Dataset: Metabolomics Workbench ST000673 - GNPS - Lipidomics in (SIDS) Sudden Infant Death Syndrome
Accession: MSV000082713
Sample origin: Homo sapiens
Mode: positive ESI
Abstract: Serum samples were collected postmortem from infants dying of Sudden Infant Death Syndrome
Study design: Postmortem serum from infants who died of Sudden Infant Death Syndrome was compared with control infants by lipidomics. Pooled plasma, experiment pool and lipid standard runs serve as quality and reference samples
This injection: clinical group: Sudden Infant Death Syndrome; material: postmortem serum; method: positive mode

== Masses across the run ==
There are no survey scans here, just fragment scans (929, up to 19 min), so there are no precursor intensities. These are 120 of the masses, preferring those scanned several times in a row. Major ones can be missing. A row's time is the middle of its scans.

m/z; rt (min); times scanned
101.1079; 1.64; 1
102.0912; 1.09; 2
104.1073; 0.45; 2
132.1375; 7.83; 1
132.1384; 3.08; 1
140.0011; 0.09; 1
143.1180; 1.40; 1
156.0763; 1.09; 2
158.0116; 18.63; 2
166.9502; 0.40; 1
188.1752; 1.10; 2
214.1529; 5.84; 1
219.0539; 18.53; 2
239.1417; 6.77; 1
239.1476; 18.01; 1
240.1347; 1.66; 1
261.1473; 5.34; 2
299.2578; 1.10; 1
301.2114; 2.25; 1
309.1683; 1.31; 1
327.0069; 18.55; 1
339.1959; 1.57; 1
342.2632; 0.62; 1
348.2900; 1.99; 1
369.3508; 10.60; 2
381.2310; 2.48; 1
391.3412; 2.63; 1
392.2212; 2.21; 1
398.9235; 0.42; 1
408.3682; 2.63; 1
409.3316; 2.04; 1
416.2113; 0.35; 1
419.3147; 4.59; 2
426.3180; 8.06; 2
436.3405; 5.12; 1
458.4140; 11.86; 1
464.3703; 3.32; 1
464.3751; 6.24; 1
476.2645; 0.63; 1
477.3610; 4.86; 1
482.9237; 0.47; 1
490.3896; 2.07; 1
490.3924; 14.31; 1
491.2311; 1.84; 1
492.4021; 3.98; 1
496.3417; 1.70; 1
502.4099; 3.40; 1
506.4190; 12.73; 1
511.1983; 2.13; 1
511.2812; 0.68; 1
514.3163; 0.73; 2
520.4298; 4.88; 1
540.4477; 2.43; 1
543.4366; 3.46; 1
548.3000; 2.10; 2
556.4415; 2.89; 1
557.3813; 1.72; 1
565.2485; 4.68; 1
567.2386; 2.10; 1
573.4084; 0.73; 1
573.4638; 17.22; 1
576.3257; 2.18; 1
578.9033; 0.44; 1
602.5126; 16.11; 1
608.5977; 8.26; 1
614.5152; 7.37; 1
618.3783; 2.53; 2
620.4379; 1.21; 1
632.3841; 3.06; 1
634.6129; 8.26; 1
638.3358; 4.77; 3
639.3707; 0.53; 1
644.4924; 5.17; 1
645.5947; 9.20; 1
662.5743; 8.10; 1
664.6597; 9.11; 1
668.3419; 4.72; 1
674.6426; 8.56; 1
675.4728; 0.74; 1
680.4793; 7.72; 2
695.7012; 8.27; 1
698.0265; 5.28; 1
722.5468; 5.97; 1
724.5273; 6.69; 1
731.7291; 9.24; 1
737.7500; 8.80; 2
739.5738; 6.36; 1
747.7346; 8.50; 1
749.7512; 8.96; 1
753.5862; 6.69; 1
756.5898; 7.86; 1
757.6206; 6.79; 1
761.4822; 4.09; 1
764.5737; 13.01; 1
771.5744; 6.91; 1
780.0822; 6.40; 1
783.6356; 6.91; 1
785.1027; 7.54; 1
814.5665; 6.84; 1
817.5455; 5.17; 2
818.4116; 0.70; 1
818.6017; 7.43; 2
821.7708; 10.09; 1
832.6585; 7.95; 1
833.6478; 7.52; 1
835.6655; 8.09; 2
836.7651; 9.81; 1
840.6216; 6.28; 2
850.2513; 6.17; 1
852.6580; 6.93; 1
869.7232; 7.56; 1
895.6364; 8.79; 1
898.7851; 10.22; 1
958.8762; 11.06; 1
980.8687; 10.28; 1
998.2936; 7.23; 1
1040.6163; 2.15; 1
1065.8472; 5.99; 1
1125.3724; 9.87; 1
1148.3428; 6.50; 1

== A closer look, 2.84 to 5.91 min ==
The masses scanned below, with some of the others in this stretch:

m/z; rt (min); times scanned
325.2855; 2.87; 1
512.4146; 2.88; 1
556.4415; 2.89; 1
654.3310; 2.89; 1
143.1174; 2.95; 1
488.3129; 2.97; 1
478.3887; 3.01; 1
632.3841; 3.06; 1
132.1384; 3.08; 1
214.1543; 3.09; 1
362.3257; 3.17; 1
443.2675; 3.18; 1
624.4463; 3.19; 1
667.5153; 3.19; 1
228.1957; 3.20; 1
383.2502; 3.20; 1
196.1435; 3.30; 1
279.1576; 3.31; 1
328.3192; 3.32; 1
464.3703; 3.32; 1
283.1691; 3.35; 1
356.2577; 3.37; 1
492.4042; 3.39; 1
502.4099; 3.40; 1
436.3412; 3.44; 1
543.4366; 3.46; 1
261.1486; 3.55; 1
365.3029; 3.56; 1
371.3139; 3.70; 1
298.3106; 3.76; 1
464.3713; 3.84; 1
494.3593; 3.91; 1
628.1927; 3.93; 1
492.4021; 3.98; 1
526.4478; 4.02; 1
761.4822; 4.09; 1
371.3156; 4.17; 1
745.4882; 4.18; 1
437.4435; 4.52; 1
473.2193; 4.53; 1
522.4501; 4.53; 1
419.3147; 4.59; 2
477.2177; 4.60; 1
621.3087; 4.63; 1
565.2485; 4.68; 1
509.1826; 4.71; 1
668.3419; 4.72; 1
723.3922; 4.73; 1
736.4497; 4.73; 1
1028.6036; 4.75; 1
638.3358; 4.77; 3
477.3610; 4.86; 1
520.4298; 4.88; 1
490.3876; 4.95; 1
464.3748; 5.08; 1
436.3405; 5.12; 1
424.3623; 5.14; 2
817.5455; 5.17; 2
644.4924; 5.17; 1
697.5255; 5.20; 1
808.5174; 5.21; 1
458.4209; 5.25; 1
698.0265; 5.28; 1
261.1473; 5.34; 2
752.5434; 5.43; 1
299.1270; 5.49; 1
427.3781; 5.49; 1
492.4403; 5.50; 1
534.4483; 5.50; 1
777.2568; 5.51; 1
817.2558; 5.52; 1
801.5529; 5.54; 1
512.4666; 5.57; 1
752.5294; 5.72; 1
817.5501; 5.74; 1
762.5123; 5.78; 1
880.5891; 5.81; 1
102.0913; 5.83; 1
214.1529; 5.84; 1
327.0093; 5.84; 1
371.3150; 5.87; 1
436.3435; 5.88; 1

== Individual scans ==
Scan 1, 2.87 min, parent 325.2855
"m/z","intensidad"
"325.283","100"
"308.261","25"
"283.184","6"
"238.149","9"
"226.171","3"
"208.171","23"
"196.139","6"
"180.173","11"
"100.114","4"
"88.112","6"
By mass alone: 88.112 C5H14N+. No confident formula. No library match.

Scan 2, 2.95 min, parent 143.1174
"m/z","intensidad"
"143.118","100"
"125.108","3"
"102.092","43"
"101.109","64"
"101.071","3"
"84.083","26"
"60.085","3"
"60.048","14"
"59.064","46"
Ion formula probably C7H15N2O+. This spectrum alone may not be enough to confirm it.

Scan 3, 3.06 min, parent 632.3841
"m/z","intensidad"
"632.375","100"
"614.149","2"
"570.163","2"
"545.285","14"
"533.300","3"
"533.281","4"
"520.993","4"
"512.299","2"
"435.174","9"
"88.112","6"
By mass alone: 88.112 C5H14N+. No confident formula. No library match.

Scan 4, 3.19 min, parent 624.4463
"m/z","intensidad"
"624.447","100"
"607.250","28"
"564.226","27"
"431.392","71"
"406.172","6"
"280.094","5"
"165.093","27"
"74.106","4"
The ion is C35H62NO8+. A better scan would help confirm this.

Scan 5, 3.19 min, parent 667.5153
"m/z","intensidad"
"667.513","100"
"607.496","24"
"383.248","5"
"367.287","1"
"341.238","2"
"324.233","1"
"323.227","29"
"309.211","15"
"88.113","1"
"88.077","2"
Mass differences fit C2H4O2 to 607.496. By mass alone: 88.077 C4H10NO+. No confident formula. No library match.

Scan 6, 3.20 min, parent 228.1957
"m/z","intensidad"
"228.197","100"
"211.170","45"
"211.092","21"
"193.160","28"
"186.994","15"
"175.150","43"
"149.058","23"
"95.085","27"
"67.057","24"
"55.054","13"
The ion is C13H26NO2+.

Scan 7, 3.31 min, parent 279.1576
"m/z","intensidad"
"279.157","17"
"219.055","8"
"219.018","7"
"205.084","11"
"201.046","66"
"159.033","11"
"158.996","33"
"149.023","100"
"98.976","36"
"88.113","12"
Reads as calcium adduct ion (CaC10H27N2O4+). (p = 0.73)

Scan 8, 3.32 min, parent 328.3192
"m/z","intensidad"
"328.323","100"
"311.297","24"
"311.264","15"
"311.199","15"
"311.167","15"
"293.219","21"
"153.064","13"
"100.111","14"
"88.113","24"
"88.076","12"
The ion is C20H42NO2+. A better scan would help confirm this.

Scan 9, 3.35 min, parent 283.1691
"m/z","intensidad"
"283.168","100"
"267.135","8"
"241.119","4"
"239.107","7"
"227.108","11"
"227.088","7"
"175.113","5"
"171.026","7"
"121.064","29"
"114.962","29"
Ion formula probably C19H23O2+. A better scan would help confirm this.

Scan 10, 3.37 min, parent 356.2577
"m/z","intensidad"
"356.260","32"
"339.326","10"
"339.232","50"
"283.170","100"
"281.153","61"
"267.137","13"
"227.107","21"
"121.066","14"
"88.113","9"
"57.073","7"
The ion is C23H34NO2+. (p = 0.96).
Annotated peaks:
- 88.113: C5H14N+
- 227.107: C15H15O2+ loss of C8H19N
- 283.170: C19H23O2+ loss of C4H11N
- 339.232: C23H31O2+ loss of NH3
- 356.260: C23H34NO2+ (precursor)

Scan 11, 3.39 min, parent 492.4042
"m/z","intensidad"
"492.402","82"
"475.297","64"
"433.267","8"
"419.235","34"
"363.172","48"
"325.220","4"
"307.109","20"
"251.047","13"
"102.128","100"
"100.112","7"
By mass alone: 102.128 C6H16N+, 100.112 C6H14N+. No confident formula. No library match.

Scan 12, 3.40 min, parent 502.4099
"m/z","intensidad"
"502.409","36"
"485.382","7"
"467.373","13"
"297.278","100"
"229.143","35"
Formula C28H52O6 ([M+NH4]+), rings plus double bonds: 3. No structure assigned.
Annotated peaks:
- 229.143: C12H21O4+
- 297.278: C19H37O2+
- 467.373: C28H51O5+ loss of H2O + NH3
- 485.382: C28H53O6+ loss of NH3
- 502.409: C28H56NO6+ (precursor)

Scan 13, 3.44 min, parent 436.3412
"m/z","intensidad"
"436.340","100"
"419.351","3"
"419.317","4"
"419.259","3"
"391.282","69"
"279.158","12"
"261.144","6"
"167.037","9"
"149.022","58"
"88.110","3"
Tentatively Diisononyl phthalate, CC(C)CCCCCCOC(=O)c1ccccc1C(=O)OCCCCCCC(C)C or a related isomer (C26H42O4, [M+NH4]+). (p = 0.64). Likely class: Benzene and substituted derivatives. A better scan would help confirm this.
Annotated peaks:
- 279.158: C16H23O4+ loss of C10H23N
- 391.282: C24H39O4+ loss of C2H7N
- 419.317: C26H43O4+ loss of NH3
- 436.340: C26H46NO4+ (precursor)

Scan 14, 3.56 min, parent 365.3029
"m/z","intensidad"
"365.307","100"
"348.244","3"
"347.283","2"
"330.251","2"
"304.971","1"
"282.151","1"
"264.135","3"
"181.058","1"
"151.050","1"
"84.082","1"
By mass alone: 84.082 C5H10N+. Often a marker: 84.082 (lysine or pipecolate immonium); isomers are possible. No confident formula. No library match.

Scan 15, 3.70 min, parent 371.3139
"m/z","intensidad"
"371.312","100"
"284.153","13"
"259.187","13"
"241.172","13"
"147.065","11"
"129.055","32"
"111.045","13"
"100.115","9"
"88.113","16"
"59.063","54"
By mass alone: 129.055 C6H9O3+. No confident formula. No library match.

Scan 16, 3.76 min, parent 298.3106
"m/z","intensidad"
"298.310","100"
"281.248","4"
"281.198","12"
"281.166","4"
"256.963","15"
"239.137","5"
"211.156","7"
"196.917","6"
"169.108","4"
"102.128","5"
Ion formula probably C19H40NO+.

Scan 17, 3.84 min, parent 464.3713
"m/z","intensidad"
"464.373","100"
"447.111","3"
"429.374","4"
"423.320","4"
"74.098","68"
Ion formula probably C28H50NO4+. A better scan would help confirm this.

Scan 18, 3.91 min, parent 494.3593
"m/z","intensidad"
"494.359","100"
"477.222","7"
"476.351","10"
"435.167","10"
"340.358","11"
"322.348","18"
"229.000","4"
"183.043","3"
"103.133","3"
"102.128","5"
A weak lead: LPE O-20:1, C25H52NO6P, [M+H]+. (p = 0.61).
Annotated peaks:
- 102.128: C6H16N+
- 322.348: C22H44N+ loss of C3H9O6P
- 340.358: C22H46NO+ loss of C3H7O5P
- 476.351: C25H51NO5P+ loss of H2O
- 494.359: C25H53NO6P+ (precursor)

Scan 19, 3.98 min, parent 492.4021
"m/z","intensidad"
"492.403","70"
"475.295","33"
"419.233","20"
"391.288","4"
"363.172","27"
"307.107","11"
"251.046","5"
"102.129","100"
Ion formula probably C30H54NO4+. A better scan would help confirm this. (p = 0.75)

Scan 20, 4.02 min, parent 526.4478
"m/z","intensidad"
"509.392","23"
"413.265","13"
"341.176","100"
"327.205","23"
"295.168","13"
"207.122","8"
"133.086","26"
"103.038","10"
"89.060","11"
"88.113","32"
By mass alone: 103.038 C4H7O3+, 89.060 C4H9O2+, 88.113 C5H14N+. No confident formula. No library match.

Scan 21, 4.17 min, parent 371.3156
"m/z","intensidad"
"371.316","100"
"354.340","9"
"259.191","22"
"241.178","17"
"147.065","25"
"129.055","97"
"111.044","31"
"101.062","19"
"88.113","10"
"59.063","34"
Ion formula probably C22H43O4+. A better scan would help confirm this. (p = 0.66).
Annotated peaks:
- 111.044: C6H7O2+
- 129.055: C6H9O3+
- 147.065: C6H11O4+
- 259.191: C14H27O4+ loss of C8H16
- 371.316: C22H43O4+ (precursor)

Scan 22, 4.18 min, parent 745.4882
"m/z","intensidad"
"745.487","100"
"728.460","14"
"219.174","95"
Tentatively CC(C)(C)c1cc(Cn2c(=O)n(Cc3cc(C(C)(C)C)c(O)c(C(C)(C)C)c3)c(=O)n(Cc3cc(C(C)(C)C)c(O)c(C(C)(C)C)c3)c2=O)ccc1O (C44H61N3O6, [M+NH4]+). (p = 0.67). Likely class: Benzene and substituted derivatives.
Possible structures for C44H61N3O6 [M+NH4]+ (probability):
- CC(C)(C)c1cc(Cn2c(=O)n(Cc3cc(C(C)(C)C)c(O)c(C(C)(C)C)c3)c(=O)n(Cc3cc(C(C)(C)C)c(O)c(C(C)(C)C)c3)c2=O)ccc1O: 0.67
- something else: 0.33
Annotated peaks:
- 219.174: C15H23O+
- 728.460: C44H62N3O6+ loss of NH3
- 745.487: C44H65N4O6+ (precursor)

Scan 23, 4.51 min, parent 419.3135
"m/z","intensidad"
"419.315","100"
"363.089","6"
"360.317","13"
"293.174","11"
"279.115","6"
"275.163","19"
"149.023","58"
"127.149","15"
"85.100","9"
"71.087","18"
Likely formula C26H42O4 ([M+H]+, ion C26H43O4+). (p = 0.72). Likely class: Benzene and substituted derivatives. A better scan would help confirm this.
Possible structures for C26H42O4 [M+H]+ (probability):
- Diisononyl phthalate, CC(C)CCCCCCOC(=O)c1ccccc1C(=O)OCCCCCCC(C)C: 0.14
- Bis(3,5,5-trimethylhexyl) phthalate, CC(CCOC(=O)c1ccccc1C(=O)OCCC(C)CC(C)(C)C)CC(C)(C)C: 0.08
- bis(4,5-dimethylheptyl) benzene-1,2-dicarboxylate, CCC(C)C(C)CCCOC(=O)c1ccccc1C(=O)OCCCC(C)C(C)CC: 0.04
- something else: 0.74
Annotated peaks:
- 127.149: C9H19+
- 149.023: C8H5O3+
- 275.163: C17H23O3+ loss of C9H20O
- 293.174: C17H25O4+ loss of C9H18
- 419.315: C26H43O4+ (precursor)

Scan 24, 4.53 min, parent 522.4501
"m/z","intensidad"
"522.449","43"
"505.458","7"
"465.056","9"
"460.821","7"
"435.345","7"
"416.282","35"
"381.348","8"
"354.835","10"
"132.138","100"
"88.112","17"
By mass alone: 132.138 C7H18NO+, 88.112 C5H14N+. No confident formula. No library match.

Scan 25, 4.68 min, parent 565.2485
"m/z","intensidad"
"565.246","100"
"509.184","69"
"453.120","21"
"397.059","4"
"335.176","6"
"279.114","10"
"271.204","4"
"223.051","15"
Ion formula probably C29H43O7P2+. (p = 0.58).
Annotated peaks:
- 223.051: C11H12O3P+
- 271.204: C19H27O+
- 397.059: C17H19O7P2+ loss of C12H24
- 509.184: C25H35O7P2+ loss of C4H8
- 565.246: C29H43O7P2+ (precursor)

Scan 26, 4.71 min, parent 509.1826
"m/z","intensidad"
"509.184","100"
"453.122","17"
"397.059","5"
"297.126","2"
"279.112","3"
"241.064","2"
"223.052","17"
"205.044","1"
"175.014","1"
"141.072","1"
Reads as metal adduct ion. (p = 0.66)

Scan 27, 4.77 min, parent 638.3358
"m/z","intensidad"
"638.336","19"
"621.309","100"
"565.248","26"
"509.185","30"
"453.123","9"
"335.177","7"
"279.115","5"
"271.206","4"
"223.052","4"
Ion formula probably C33H54NO7P2+. (p = 0.59).
Possible structures for C33H50O7P2 [M+NH4]+ (probability):
- CC(C)(C)c1ccc(OP2OCC3(CO2)COP(=O)(Oc2ccc(C(C)(C)C)cc2C(C)(C)C)OC3)c(C(C)(C)C)c1: 0.38
- something else: 0.62
Annotated peaks:
- 223.052: C11H12O3P+
- 271.206: C19H27O+
- 279.115: C15H20O3P+
- 453.123: C21H27O7P2+ loss of C12H27N
- 509.185: C25H35O7P2+ loss of C8H19N
- 565.248: C29H43O7P2+ loss of C4H11N
- 621.309: C33H51O7P2+ loss of NH3
- 638.336: C33H54NO7P2+ (precursor)

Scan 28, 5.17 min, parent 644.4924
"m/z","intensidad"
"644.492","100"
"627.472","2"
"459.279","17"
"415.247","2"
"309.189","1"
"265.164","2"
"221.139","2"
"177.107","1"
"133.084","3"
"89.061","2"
Tentatively CCCCCCCCCCCCOCCOCCOCCOCCOCCOCCOCCOCCOCCOCCO or a related isomer (C32H66O11, [M+NH4]+). (p = 0.51). Likely class: Organooxygen compounds.
Possible structures for C32H66O11 [M+NH4]+ (probability):
- CCCCCCCCCCCCOCCOCCOCCOCCOCCOCCOCCOCCOCCOCCO: 0.22
- CCCCCCCCCCC(C)OCCOCCOCCOCCOCCOCCOCCOCCOCCOCCO (in silico): 0.03
- something else: 0.75
Annotated peaks:
- 221.139: C10H21O5+
- 265.164: C12H25O6+
- 309.189: C14H29O7+
- 459.279: C20H43O11+ loss of C12H27N
- 644.492: C32H70NO11+ (precursor)

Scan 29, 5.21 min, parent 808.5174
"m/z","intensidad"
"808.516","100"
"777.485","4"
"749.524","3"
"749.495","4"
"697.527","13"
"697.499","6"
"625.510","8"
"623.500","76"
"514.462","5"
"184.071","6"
The ion is C44H75NO10P+.

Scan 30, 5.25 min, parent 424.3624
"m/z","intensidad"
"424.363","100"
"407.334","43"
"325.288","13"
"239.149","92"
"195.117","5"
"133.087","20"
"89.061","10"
Ion formula probably C22H50NO6+. This spectrum alone may not be enough to confirm it. (p = 0.69).
Possible structures for C22H46O6 [M+NH4]+ (probability):
- Laureth-5, CCCCCCCCCCCCOCCOCCOCCOCCOCCO: 0.15
- CCCCCCCCCCC(C)OCCOCCOCCOCCOCCO: 0.13
- CCCCCCCCCC(CC)OCCOCCOCCOCCOCCO: 0.06
- something else: 0.66
Annotated peaks:
- 239.149: C10H23O6+ loss of C12H27N
- 424.363: C22H50NO6+ (precursor)

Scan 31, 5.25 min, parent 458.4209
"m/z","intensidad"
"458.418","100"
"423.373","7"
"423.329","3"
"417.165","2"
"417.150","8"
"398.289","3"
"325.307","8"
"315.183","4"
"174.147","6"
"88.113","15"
The ion is C27H56NO4+. A better scan would help confirm this.

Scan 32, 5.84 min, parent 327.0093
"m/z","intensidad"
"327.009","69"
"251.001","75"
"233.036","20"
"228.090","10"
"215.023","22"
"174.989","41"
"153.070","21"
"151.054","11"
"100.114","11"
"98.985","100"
Likely formula C9H18Cl3O4P ([M+H]+, ion C9H19Cl3O4P+).

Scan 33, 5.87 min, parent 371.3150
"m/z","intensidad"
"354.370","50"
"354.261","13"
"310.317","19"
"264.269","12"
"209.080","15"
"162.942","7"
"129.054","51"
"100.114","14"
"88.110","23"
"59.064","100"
Ion formula probably C22H43O4+. This spectrum alone may not be enough to confirm it.

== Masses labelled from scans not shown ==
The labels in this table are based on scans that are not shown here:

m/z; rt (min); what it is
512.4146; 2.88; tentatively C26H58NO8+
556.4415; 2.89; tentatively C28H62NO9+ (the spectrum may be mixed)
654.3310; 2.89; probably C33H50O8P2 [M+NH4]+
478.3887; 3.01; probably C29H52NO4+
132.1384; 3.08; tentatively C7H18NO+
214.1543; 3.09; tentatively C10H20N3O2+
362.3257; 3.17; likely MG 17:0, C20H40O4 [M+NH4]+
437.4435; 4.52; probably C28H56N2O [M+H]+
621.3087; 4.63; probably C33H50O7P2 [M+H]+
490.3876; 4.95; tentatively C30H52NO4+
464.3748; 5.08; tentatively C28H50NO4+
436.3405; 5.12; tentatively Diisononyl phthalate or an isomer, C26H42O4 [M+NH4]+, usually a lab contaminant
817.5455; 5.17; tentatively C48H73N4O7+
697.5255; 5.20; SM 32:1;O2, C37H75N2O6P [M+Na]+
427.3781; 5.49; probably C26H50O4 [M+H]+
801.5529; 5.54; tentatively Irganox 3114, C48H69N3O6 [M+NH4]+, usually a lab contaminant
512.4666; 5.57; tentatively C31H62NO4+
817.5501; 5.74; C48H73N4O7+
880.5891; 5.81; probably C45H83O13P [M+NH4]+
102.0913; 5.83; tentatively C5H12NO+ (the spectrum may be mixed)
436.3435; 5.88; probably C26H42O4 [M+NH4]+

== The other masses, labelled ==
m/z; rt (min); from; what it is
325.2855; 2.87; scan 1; no label
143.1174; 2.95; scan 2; tentatively C7H15N2O+
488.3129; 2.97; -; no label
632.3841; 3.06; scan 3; no label
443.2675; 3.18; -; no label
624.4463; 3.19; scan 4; probably C35H62NO8+
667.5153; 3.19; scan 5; no label
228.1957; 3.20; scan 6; probably C13H26NO2+
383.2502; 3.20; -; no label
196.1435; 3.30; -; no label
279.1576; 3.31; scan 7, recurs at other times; probably a calcium adduct ion (perhaps background, or a peak's tail)
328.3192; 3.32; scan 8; probably C20H42NO2+
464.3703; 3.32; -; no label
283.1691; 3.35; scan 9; tentatively C19H23O2+
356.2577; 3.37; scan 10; C23H34NO2+
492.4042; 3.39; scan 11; no label
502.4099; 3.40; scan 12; probably C28H52O6 [M+NH4]+
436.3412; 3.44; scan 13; tentatively Diisononyl phthalate or an isomer, C26H42O4 [M+NH4]+, usually a lab contaminant
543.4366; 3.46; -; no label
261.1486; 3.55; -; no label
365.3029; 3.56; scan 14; no label
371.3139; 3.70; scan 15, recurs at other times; no label (perhaps background, or a peak's tail)
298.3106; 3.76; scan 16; tentatively C19H40NO+
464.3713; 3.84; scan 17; tentatively C28H50NO4+
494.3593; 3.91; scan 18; tentatively LPE O-20:1, C25H52NO6P [M+H]+
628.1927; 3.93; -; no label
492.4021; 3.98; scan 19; tentatively C30H54NO4+
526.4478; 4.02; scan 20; no label
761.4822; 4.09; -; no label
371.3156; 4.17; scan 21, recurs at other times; tentatively C22H43O4+ (perhaps background, or a peak's tail)
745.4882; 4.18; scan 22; tentatively CC(C)(C)c1cc(Cn2c(=O)n(Cc3cc(C(C)(C)C)c(O)c(C(C)(C)C)c3)c(=O)n(Cc3cc(C(C)(C)C)c(O)c(C(C)(C)C)c3)c2=O)ccc1O, C44H61N3O6 [M+NH4]+, usually a lab contaminant
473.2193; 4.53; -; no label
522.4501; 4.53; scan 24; no label
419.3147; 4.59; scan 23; probably C26H42O4 [M+H]+
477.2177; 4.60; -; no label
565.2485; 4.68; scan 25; tentatively C29H43O7P2+
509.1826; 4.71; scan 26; probably a metal adduct ion
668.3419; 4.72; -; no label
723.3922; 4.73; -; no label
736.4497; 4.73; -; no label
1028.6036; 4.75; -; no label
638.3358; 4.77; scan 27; tentatively C33H54NO7P2+
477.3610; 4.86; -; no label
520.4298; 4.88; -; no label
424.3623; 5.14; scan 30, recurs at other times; tentatively C22H50NO6+ (perhaps background, or a peak's tail)
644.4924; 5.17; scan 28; tentatively CCCCCCCCCCCCOCCOCCOCCOCCOCCOCCOCCOCCOCCOCCO or an isomer, C32H66O11 [M+NH4]+, usually a lab contaminant
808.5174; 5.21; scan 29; probably C44H75NO10P+
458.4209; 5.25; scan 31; probably C27H56NO4+
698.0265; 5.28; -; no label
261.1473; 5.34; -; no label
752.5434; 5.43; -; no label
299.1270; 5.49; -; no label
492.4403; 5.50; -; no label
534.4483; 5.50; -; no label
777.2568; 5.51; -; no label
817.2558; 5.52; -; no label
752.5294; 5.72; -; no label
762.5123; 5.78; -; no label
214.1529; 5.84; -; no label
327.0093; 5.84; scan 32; probably C9H18Cl3O4P [M+H]+
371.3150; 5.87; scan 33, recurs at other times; tentatively C22H43O4+ (perhaps background, or a peak's tail)